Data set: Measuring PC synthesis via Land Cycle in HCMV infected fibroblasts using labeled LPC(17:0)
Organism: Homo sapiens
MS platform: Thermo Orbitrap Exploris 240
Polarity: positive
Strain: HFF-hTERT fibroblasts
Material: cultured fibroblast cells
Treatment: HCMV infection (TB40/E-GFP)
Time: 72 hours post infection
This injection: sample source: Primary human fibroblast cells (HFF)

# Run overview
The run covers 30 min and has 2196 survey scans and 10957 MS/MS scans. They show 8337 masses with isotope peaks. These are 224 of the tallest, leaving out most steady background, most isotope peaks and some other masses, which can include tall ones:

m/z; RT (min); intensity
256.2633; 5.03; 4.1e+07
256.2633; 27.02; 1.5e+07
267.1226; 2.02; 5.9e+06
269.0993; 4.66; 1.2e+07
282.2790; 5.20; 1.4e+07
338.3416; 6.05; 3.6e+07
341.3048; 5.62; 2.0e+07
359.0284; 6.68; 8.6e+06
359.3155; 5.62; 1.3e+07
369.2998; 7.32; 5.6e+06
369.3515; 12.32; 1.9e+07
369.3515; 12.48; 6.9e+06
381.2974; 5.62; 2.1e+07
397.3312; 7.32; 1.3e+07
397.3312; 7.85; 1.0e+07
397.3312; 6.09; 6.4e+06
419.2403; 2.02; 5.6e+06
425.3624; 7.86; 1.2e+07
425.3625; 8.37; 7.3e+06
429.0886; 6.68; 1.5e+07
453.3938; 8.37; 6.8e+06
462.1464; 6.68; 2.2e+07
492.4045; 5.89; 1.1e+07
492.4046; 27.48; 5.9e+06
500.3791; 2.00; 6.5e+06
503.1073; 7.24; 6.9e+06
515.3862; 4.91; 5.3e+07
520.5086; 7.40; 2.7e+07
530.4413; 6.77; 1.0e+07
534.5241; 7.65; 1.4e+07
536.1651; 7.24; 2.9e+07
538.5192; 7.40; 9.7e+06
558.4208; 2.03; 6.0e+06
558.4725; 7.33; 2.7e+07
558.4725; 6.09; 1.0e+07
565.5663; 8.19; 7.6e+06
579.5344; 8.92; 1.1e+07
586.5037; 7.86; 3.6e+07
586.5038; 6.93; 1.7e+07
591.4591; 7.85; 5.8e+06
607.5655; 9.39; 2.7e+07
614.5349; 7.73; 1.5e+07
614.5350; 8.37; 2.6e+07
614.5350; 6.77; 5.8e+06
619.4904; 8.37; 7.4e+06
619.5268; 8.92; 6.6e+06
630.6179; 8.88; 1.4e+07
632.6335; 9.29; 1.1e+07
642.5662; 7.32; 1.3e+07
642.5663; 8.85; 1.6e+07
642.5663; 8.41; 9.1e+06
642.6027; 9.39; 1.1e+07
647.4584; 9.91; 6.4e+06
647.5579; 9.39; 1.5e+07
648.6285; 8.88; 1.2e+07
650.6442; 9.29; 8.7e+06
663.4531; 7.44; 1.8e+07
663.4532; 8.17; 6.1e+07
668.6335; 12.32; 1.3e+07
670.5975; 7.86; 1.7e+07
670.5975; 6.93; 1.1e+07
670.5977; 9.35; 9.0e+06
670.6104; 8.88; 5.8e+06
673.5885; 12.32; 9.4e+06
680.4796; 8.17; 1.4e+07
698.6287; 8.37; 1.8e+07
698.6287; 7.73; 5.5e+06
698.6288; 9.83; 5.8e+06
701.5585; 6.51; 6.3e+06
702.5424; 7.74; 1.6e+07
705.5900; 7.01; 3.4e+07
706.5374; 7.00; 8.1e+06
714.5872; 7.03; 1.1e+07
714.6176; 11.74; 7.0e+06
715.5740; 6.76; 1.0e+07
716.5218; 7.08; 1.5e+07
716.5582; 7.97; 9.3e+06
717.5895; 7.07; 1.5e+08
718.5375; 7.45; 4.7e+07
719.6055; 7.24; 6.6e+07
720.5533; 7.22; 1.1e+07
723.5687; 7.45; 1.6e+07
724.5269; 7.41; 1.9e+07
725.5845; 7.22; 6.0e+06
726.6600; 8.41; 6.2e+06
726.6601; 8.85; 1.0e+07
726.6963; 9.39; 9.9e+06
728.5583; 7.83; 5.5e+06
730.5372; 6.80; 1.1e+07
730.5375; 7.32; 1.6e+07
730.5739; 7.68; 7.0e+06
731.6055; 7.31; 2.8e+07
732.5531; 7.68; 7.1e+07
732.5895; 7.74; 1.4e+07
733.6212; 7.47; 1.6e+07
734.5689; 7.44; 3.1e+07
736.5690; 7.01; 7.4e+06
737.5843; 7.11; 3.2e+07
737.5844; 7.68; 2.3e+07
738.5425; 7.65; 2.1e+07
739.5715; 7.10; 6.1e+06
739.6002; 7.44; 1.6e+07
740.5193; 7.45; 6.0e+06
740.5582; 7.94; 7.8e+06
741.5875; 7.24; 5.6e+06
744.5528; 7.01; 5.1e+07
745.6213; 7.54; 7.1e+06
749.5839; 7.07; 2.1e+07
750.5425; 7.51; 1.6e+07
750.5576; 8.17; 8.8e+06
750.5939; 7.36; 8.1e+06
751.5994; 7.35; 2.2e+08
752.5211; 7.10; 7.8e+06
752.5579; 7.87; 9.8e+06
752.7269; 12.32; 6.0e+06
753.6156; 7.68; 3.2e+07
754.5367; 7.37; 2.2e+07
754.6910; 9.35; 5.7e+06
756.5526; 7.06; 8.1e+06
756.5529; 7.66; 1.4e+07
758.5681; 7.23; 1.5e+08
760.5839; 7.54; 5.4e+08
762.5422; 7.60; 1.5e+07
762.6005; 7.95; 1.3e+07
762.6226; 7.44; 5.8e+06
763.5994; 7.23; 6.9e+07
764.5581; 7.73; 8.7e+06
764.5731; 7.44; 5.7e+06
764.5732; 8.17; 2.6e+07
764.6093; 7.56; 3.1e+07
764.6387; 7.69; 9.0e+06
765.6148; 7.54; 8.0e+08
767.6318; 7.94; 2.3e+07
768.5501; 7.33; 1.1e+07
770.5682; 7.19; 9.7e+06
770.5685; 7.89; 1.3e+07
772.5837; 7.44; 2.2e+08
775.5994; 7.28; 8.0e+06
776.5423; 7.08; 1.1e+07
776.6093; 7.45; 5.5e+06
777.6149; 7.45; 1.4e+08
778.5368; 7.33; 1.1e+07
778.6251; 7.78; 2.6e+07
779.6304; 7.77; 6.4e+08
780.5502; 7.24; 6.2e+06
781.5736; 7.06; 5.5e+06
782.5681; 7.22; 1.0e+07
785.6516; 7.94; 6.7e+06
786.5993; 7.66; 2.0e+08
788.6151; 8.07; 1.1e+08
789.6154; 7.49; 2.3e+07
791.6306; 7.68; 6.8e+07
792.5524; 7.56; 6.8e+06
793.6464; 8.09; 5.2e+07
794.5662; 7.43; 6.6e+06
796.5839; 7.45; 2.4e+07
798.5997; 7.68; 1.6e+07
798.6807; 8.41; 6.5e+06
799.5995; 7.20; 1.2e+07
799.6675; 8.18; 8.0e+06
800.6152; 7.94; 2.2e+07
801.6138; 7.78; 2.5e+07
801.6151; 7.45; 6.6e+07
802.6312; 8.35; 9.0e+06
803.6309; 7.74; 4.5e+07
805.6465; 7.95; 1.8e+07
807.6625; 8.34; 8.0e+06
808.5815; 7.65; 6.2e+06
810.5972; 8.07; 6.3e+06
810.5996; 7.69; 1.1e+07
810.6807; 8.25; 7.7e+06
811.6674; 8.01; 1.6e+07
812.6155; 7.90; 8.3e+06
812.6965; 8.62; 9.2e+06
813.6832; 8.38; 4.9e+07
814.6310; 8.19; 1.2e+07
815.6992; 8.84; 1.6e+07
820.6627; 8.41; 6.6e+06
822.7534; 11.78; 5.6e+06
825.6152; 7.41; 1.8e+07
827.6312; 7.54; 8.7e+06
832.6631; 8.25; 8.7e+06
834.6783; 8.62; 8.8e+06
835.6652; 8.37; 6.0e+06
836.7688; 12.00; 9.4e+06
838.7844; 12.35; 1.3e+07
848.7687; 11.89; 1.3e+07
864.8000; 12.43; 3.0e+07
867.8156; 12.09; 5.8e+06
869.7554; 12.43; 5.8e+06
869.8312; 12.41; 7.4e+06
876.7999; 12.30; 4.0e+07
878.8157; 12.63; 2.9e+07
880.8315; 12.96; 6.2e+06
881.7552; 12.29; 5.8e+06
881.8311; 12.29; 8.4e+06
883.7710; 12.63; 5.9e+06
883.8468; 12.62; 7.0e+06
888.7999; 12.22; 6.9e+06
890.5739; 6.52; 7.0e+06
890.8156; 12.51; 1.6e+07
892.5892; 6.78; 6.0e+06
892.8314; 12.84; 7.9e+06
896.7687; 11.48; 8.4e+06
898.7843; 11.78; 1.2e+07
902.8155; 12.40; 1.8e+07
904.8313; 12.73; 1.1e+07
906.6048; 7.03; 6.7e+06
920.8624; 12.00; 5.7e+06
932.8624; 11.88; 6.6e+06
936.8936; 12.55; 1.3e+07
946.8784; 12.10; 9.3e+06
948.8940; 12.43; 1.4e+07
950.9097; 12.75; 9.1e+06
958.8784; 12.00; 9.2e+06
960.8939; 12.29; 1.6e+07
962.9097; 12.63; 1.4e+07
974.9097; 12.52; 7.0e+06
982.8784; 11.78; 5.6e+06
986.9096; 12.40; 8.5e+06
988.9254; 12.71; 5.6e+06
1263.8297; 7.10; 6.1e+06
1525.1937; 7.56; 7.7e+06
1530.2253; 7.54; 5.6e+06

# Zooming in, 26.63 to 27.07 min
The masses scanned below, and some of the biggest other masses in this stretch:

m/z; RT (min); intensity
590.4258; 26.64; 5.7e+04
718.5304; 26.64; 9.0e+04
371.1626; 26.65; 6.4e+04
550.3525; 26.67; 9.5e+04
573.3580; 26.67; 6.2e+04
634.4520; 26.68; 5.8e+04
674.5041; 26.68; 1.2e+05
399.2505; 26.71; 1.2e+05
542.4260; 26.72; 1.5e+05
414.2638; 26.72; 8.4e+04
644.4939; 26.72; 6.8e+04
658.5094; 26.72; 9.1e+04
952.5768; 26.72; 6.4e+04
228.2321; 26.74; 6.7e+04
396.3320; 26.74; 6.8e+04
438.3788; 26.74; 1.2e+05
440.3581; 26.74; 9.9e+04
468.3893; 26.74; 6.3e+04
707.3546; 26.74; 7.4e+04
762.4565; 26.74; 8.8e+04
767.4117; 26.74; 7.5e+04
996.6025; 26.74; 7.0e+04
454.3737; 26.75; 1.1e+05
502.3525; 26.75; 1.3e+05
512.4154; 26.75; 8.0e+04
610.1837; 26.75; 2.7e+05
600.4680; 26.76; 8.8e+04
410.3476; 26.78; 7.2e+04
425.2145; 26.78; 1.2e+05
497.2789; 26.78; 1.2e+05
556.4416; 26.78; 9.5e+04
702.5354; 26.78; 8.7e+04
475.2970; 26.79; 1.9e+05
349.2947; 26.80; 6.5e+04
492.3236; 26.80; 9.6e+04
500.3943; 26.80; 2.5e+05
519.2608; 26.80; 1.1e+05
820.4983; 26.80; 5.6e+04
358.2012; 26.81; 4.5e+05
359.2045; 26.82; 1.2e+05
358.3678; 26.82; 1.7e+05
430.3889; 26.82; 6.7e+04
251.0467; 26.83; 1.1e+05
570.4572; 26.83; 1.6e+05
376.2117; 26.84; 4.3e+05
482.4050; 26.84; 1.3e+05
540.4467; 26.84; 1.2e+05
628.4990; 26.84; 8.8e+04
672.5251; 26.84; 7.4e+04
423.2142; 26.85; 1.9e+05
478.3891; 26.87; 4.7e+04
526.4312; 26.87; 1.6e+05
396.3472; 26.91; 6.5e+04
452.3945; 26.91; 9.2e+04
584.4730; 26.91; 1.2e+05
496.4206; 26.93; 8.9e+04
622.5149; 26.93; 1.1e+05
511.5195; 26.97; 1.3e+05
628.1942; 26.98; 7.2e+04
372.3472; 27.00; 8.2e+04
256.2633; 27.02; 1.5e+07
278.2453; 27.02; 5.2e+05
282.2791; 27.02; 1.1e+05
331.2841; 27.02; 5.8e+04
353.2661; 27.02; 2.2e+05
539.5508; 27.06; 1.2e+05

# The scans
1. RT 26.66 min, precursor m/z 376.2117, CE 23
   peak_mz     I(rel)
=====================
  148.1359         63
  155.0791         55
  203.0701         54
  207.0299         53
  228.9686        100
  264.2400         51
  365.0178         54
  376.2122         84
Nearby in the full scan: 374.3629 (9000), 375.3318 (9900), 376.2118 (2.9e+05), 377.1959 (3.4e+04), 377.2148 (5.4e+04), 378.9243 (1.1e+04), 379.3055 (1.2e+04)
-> Ion formula probably C21H30NO5+. This ion alone may not settle the call. Some main peaks are unassigned, so the spectrum may be mixed.

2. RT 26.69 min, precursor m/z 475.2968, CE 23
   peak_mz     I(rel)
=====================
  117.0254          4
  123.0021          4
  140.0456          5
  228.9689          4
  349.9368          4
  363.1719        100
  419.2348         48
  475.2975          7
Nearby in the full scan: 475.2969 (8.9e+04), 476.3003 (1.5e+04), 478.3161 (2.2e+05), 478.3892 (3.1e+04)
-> Likely formula C28H43O4P ([M+H]+, ion C28H44O4P+). Estimated probability 0.79.
Candidates for C28H43O4P [M+H]+, with the chance of each: bis(2,4-ditert-butylphenyl) hydrogen phosphate, CC(C)(C)c1ccc(OP(=O)(O)Oc2ccc(C(C)(C)C)cc2C(C)(C)C)c(C(C)(C)C)c1: 0.47; bis(3,5-ditert-butyl-4-hydroxyphenyl)phosphinic acid, CC(C)(C)c1cc(P(=O)(O)c2cc(C(C)(C)C)c(O)c(C(C)(C)C)c2)cc(C(C)(C)C)c1O: 0.04; none of these: 0.49

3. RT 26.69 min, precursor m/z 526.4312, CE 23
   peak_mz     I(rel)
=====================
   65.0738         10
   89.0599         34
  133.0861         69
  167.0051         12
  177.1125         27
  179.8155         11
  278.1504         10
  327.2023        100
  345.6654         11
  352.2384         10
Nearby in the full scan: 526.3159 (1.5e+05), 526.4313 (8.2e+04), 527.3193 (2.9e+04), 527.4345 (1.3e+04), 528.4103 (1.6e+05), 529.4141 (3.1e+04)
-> Likely formula C27H56O8 ([M+NH4]+, ion C27H60NO8+). The spectrum may be mixed.

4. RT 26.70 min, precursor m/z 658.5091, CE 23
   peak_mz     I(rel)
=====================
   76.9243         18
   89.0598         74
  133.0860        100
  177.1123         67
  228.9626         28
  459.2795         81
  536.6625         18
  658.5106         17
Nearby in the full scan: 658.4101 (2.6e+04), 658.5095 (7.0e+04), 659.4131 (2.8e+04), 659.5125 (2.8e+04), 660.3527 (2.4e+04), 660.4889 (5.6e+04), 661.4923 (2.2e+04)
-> Likely formula C33H68O11 ([M+NH4]+, ion C33H72NO11+). Estimated probability 0.75. Class: Organooxygen compounds.
Candidates for C33H68O11 [M+NH4]+, with the chance of each: C13-Alcohol-10-ethoxylate, CCCCCCCCCCCCCOCCOCCOCCOCCOCCOCCOCCOCCOCCOCCO: 0.20; CCCCCCCCCCCC(C)OCCOCCOCCOCCOCCOCCOCCOCCOCCOCCO: 0.20; CC(C)CCCCCCCCCCOCCOCCOCCOCCOCCOCCOCCOCCOCCOCCO: 0.05; none of these: 0.55

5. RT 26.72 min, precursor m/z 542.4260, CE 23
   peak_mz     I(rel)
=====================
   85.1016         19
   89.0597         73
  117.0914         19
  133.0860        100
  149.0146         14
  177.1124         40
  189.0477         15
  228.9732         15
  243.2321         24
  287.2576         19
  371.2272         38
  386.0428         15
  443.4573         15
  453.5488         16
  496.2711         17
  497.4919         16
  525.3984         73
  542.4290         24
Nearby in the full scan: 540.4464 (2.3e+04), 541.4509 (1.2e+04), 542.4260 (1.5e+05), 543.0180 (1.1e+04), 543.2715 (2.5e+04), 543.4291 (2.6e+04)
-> Tentatively CCCCCCCCCCCOCCOCCOCCOCCOCCOCCOCCOCCO or a related isomer (C27H56O9, [M+NH4]+). Estimated probability 0.50. Class: Organooxygen compounds.
Candidates for C27H56O9 [M+NH4]+, with the chance of each: CCCCCCCCCCCOCCOCCOCCOCCOCCOCCOCCOCCO: 0.30; none of these: 0.70

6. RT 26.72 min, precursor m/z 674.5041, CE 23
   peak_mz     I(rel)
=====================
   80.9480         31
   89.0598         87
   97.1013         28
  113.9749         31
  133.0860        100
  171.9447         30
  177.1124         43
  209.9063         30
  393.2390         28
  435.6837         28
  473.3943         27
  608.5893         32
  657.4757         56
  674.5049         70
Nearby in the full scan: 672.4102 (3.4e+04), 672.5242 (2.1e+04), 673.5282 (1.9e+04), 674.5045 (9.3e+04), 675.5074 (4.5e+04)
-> Ion formula probably C33H72NO12+.

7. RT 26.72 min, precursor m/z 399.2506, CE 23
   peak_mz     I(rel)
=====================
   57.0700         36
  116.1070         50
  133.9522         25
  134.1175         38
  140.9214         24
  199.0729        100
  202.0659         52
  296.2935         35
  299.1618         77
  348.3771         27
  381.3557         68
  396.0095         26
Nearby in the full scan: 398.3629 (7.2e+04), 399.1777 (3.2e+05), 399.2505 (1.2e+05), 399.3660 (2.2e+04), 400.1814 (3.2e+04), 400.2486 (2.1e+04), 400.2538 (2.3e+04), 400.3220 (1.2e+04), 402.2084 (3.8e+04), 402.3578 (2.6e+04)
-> Tentatively Tri(butoxyethyl)phosphate, CCCCOCCOP(=O)(OCCOCCCC)OCCOCCCC or a related isomer (C18H39O7P, [M+H]+). The spectrum may be mixed.

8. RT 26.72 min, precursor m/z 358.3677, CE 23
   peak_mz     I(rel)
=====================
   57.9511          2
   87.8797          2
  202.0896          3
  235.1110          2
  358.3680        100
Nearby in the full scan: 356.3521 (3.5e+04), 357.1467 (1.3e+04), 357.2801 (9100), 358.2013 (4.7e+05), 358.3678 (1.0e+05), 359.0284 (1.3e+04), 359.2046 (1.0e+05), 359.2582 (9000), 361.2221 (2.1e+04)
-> Ion formula probably C22H48NO2+. The spectrum may be mixed.

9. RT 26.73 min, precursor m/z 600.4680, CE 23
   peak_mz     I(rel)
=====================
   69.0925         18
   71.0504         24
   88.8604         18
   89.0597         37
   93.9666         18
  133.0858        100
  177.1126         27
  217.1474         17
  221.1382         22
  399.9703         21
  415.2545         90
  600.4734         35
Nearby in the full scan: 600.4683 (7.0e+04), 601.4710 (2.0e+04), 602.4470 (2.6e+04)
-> Tentatively Polidocanol, CCCCCCCCCCCCOCCOCCOCCOCCOCCOCCOCCOCCOCCO or a related isomer (C30H62O10, [M+NH4]+). Estimated probability 0.69. Class: Organooxygen compounds.

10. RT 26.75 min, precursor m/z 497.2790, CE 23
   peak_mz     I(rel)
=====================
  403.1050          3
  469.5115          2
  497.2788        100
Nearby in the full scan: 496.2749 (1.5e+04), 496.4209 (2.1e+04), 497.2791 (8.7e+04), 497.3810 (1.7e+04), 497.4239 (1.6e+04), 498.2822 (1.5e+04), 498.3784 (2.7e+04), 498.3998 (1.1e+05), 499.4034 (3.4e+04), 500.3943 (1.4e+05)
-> Elutes with scan 2, and the two masses fit one molecule, C28H43O4P, as [M+H]+ there and [M+Na]+ here. So this ion is probably C28H43NaO4P+.

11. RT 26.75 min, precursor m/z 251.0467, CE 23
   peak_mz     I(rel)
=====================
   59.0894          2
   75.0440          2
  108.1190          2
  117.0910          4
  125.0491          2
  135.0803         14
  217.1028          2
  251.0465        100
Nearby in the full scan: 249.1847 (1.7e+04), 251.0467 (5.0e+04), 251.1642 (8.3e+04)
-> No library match. No formula scored well. The spectrum may be mixed.

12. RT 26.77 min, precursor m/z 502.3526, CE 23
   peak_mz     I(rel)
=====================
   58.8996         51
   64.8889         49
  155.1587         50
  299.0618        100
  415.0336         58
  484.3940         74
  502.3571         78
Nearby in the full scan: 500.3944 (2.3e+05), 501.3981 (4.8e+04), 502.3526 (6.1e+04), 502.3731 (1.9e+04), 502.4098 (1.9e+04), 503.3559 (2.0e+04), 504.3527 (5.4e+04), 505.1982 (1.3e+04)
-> Reads as siloxane background ion. This scan alone may not settle the call. Estimated probability 0.93.

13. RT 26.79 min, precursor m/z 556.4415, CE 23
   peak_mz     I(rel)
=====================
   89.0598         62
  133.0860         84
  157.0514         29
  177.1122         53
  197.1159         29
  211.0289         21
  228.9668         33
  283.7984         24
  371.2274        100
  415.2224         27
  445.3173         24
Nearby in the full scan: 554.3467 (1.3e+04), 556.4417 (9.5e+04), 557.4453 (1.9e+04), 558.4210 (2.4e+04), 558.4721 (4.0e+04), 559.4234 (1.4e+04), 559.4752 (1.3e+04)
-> Tentatively Octaethylene glycol monododecyl ether, CCCCCCCCCCCCOCCOCCOCCOCCOCCOCCOCCOCCO or a related isomer (C28H58O9, [M+NH4]+). Estimated probability 0.61. Class: Organooxygen compounds.

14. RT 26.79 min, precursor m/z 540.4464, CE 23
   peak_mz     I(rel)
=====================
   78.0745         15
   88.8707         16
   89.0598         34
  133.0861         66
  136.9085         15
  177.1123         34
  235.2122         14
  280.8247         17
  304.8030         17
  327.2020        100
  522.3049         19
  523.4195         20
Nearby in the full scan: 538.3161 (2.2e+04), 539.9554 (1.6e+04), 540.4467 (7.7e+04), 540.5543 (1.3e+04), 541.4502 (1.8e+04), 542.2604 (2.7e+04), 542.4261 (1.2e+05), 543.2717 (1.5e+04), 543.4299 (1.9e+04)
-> Likely formula C28H58O8 ([M+NH4]+, ion C28H62NO8+). Estimated probability 0.83.
Candidates for C28H58O8 [M+NH4]+, with the chance of each: CCCCCCCCCCCCCCOCCOCCOCCOCCOCCOCCOCCO: 0.13; CCCCCCCCCCCCC(C)OCCOCCOCCOCCOCCOCCOCCO (in silico): 0.06; none of these: 0.81

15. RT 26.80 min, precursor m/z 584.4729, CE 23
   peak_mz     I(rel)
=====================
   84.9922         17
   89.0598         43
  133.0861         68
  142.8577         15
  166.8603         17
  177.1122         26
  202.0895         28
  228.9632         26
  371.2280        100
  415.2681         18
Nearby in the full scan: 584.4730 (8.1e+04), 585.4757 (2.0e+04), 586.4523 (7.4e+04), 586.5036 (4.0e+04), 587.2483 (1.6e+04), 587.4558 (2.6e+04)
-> Likely formula C30H62O9 ([M+NH4]+, ion C30H66NO9+). Estimated probability 0.84. Class: Organooxygen compounds.
Candidates for C30H62O9 [M+NH4]+, with the chance of each: CCCCCCCCCCCCCCOCCOCCOCCOCCOCCOCCOCCOCCO: 0.48; CCCCCCCCCCCCC(C)OCCOCCOCCOCCOCCOCCOCCOCCO (in silico): 0.04; none of these: 0.48

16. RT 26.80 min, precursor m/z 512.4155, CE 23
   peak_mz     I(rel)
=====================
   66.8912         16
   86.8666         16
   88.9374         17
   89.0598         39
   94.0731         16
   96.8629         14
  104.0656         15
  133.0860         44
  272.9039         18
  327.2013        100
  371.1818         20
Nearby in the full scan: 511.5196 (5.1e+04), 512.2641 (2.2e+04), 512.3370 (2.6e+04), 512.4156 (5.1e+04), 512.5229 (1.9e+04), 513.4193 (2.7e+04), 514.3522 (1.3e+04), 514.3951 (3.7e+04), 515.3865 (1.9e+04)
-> Likely formula C26H54O8 ([M+NH4]+, ion C26H58NO8+). Estimated probability 0.82. The spectrum may be mixed.
Candidates for C26H54O8 [M+NH4]+, with the chance of each: Dodecylheptaglycol, CCCCCCCCCCCCOCCOCCOCCOCCOCCOCCOCCO: 0.46; CCCCCCOCCOCCOCCOCCOCCOCCOCCOCCCCCC: 0.04; none of these: 0.50

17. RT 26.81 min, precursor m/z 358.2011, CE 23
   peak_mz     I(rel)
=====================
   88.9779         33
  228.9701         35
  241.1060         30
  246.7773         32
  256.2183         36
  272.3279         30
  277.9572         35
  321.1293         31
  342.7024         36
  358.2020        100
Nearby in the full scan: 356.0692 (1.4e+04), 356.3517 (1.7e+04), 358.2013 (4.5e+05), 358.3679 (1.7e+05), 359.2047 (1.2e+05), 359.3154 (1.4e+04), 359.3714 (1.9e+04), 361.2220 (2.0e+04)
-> Ion formula probably C21H28NO4+.

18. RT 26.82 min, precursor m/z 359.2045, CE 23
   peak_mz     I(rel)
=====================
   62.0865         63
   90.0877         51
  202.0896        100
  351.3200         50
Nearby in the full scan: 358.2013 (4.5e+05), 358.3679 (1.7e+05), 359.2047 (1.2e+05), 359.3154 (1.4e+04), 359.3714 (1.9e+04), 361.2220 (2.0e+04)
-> Ion formula probably C21H28NO4+. The selected precursor is its M+1 isotope peak.

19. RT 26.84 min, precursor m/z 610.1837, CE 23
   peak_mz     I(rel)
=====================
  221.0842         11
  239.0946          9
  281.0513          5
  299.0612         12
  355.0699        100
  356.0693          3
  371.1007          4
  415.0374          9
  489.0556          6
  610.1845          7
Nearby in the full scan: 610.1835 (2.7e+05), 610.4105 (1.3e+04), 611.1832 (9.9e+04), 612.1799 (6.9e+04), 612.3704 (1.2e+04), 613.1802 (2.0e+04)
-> Reads as siloxane background ion. Estimated probability 0.95.

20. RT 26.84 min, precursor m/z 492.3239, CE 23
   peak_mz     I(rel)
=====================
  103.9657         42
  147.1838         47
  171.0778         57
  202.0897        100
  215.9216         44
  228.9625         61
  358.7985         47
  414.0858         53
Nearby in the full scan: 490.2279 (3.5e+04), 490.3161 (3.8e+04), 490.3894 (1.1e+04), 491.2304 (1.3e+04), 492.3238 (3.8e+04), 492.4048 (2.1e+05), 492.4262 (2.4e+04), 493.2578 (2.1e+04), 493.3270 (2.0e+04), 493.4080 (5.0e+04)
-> Ion formula probably C28H47NO4P+. This ion alone may not settle the call. Some main peaks are unassigned, so the spectrum may be mixed. The spectrum may be mixed.

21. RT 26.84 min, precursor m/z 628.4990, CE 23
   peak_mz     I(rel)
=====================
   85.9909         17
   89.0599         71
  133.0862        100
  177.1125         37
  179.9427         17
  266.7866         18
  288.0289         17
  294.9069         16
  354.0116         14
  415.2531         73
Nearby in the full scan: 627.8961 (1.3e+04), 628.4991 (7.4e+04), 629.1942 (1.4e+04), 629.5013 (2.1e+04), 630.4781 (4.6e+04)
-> Tentatively CCCCCCCCCCCCCCOCCOCCOCCOCCOCCOCCOCCOCCOCCO or a related isomer (C32H66O10, [M+NH4]+). Estimated probability 0.52. Class: Organooxygen compounds.
Candidates for C32H66O10 [M+NH4]+, with the chance of each: CCCCCCCCCCCCCCOCCOCCOCCOCCOCCOCCOCCOCCOCCO: 0.43; none of these: 0.57

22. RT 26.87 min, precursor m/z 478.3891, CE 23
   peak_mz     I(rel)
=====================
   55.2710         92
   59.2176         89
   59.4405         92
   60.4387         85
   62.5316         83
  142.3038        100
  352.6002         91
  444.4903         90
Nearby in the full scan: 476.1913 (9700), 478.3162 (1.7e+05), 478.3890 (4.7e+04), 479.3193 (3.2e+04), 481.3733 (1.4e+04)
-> Ion formula probably C29H52NO4+. This scan alone may not settle the call. Some main peaks are unassigned, so the spectrum may be mixed. The spectrum may be mixed.

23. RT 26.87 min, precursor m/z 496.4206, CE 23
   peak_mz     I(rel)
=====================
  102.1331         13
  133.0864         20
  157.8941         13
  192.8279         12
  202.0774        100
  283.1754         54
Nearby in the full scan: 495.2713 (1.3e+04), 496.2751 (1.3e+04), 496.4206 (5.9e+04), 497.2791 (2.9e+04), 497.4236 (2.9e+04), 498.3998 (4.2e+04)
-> Composition C26H58NO7+; not identified further. This scan alone may not settle the call.

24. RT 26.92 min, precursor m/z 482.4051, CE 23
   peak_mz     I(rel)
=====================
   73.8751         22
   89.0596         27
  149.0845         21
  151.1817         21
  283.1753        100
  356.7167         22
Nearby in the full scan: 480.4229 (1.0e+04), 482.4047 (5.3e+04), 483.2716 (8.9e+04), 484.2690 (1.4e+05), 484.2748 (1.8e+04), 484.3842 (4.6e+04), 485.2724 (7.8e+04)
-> Likely formula C25H52O7 ([M+NH4]+, ion C25H56NO7+). This scan alone may not settle the call. Estimated probability 0.91.
Candidates for C25H52O7 [M+NH4]+, with the chance of each: CCCCCCCCCCCCCOCCOCCOCCOCCOCCOCCO: 0.23; CCCCCCCCCCCC(C)OCCOCCOCCOCCOCCOCCO (in silico): 0.05; none of these: 0.72

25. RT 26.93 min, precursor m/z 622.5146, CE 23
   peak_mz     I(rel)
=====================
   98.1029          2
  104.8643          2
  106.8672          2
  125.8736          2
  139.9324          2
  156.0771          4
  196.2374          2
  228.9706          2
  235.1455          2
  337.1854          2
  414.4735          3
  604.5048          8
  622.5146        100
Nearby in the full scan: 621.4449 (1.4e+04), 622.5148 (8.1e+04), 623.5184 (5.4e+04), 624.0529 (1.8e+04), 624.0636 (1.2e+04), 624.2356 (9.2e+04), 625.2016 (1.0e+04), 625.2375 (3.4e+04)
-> Reads as inorganic or metal-containing ion. This scan alone may not settle the call. Estimated probability 0.78.

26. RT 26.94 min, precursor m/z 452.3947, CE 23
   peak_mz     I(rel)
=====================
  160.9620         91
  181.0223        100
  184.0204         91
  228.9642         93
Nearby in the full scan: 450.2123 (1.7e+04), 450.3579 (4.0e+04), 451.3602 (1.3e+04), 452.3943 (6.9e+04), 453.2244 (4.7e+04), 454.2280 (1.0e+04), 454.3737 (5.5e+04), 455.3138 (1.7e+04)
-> Ion formula probably C24H54NO6+. This scan alone may not settle the call. Some main peaks are unassigned, so the spectrum may be mixed.

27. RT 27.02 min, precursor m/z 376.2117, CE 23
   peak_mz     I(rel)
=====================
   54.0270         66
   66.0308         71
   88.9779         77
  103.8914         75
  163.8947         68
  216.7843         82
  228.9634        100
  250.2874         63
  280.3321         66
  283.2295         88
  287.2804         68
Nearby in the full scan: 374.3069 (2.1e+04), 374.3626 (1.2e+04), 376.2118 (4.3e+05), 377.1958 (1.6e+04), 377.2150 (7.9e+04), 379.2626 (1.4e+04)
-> Ion formula probably C21H30NO5+. This ion alone may not settle the call. Some main peaks are unassigned, so the spectrum may be mixed.

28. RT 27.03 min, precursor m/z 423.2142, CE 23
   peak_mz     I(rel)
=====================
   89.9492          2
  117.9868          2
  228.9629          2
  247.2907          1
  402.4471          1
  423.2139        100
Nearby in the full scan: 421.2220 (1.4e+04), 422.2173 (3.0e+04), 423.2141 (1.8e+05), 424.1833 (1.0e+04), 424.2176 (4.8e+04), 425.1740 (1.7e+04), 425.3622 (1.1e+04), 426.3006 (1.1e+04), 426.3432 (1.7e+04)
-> Ion formula probably C24H32NaO5+. This ion alone may not settle the call.

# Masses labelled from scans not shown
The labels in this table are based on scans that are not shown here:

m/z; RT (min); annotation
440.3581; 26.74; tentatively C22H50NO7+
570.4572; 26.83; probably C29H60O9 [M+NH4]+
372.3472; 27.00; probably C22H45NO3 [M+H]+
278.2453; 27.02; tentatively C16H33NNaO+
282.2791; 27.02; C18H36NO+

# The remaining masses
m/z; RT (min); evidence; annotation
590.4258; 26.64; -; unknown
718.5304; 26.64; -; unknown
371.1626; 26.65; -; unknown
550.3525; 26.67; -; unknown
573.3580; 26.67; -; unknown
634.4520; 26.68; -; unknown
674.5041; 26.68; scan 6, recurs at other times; tentatively C33H72NO12+ (perhaps background, or a peak's tail)
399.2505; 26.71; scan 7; tentatively Tri(butoxyethyl)phosphate or an isomer, C18H39O7P [M+H]+ (the spectrum may be mixed), usually a lab contaminant
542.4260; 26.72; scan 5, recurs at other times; tentatively CCCCCCCCCCCOCCOCCOCCOCCOCCOCCOCCOCCO or an isomer, C27H56O9 [M+NH4]+, usually a lab contaminant (perhaps background, or a peak's tail)
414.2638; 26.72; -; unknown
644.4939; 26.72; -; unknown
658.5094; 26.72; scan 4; probably C33H68O11 [M+NH4]+
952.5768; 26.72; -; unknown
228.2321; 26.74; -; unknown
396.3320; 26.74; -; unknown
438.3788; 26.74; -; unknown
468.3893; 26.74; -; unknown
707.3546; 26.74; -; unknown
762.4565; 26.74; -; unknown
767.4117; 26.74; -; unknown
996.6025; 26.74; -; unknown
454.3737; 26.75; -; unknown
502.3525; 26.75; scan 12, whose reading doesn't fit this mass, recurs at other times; unknown (perhaps background, or a peak's tail)
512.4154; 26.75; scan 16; probably C26H54O8 [M+NH4]+ (the spectrum may be mixed)
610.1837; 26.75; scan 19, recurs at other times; probably a siloxane background ion (perhaps background, or a peak's tail)
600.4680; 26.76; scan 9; tentatively Polidocanol or an isomer, C30H62O10 [M+NH4]+, usually a lab contaminant
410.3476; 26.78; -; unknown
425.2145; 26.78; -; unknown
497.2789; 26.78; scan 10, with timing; probably [M+Na]+ of the molecule that gives 475.2970 (C28H43O4P)
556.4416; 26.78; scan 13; tentatively Octaethylene glycol monododecyl ether or an isomer, C28H58O9 [M+NH4]+, usually a lab contaminant
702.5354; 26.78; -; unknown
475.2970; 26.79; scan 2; probably C28H43O4P [M+H]+
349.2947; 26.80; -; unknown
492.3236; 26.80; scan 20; tentatively C28H47NO4P+ (the spectrum may be mixed)
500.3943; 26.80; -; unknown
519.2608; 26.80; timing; probably [M+2Na-H]+ of the molecule that gives 475.2970 (C28H43O4P)
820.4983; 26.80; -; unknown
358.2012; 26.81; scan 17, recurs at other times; tentatively C21H28NO4+ (perhaps background, or a peak's tail)
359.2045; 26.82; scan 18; perhaps an isotope peak of C21H28NO4+
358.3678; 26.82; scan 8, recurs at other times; tentatively C22H48NO2+ (the spectrum may be mixed) (perhaps background, or a peak's tail)
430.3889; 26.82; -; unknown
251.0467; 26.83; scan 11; unknown
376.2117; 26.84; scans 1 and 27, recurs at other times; tentatively C21H30NO5+ (the spectrum may be mixed) (perhaps background, or a peak's tail)
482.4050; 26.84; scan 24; probably C25H52O7 [M+NH4]+
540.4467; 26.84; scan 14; probably C28H58O8 [M+NH4]+
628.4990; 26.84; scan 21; tentatively CCCCCCCCCCCCCCOCCOCCOCCOCCOCCOCCOCCOCCOCCO or an isomer, C32H66O10 [M+NH4]+, usually a lab contaminant
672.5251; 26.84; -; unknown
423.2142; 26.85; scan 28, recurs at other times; tentatively C24H32NaO5+ (perhaps background, or a peak's tail)
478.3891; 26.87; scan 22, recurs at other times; tentatively C29H52NO4+ (the spectrum may be mixed) (perhaps background, or a peak's tail)
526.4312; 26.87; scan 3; probably C27H56O8 [M+NH4]+ (the spectrum may be mixed)
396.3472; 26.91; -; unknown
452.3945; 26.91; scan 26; tentatively C24H54NO6+ (the spectrum may be mixed)
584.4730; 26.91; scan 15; probably C30H62O9 [M+NH4]+
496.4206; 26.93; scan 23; probably C26H58NO7+
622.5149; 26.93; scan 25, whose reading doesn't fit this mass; unknown
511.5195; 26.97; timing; probably [2M+H]+ of the molecule that gives 278.2453 (tentatively C16H33NO)
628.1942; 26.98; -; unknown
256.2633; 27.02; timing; probably [M+H]+ of the molecule that gives 278.2453 (tentatively C16H33NO)
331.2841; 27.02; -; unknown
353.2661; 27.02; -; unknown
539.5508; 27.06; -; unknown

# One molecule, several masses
- At 26.79 min, 3 masses probably come from one molecule, C28H43O4P: 475.2970 [M+H]+, 497.2789 [M+Na]+ and 519.2608 [M+2Na-H]+.
- At 27.02 min, 3 masses probably come from one molecule, C16H33NO: 278.2453 [M+Na]+, 256.2633 [M+H]+ and 511.5195 [2M+H]+.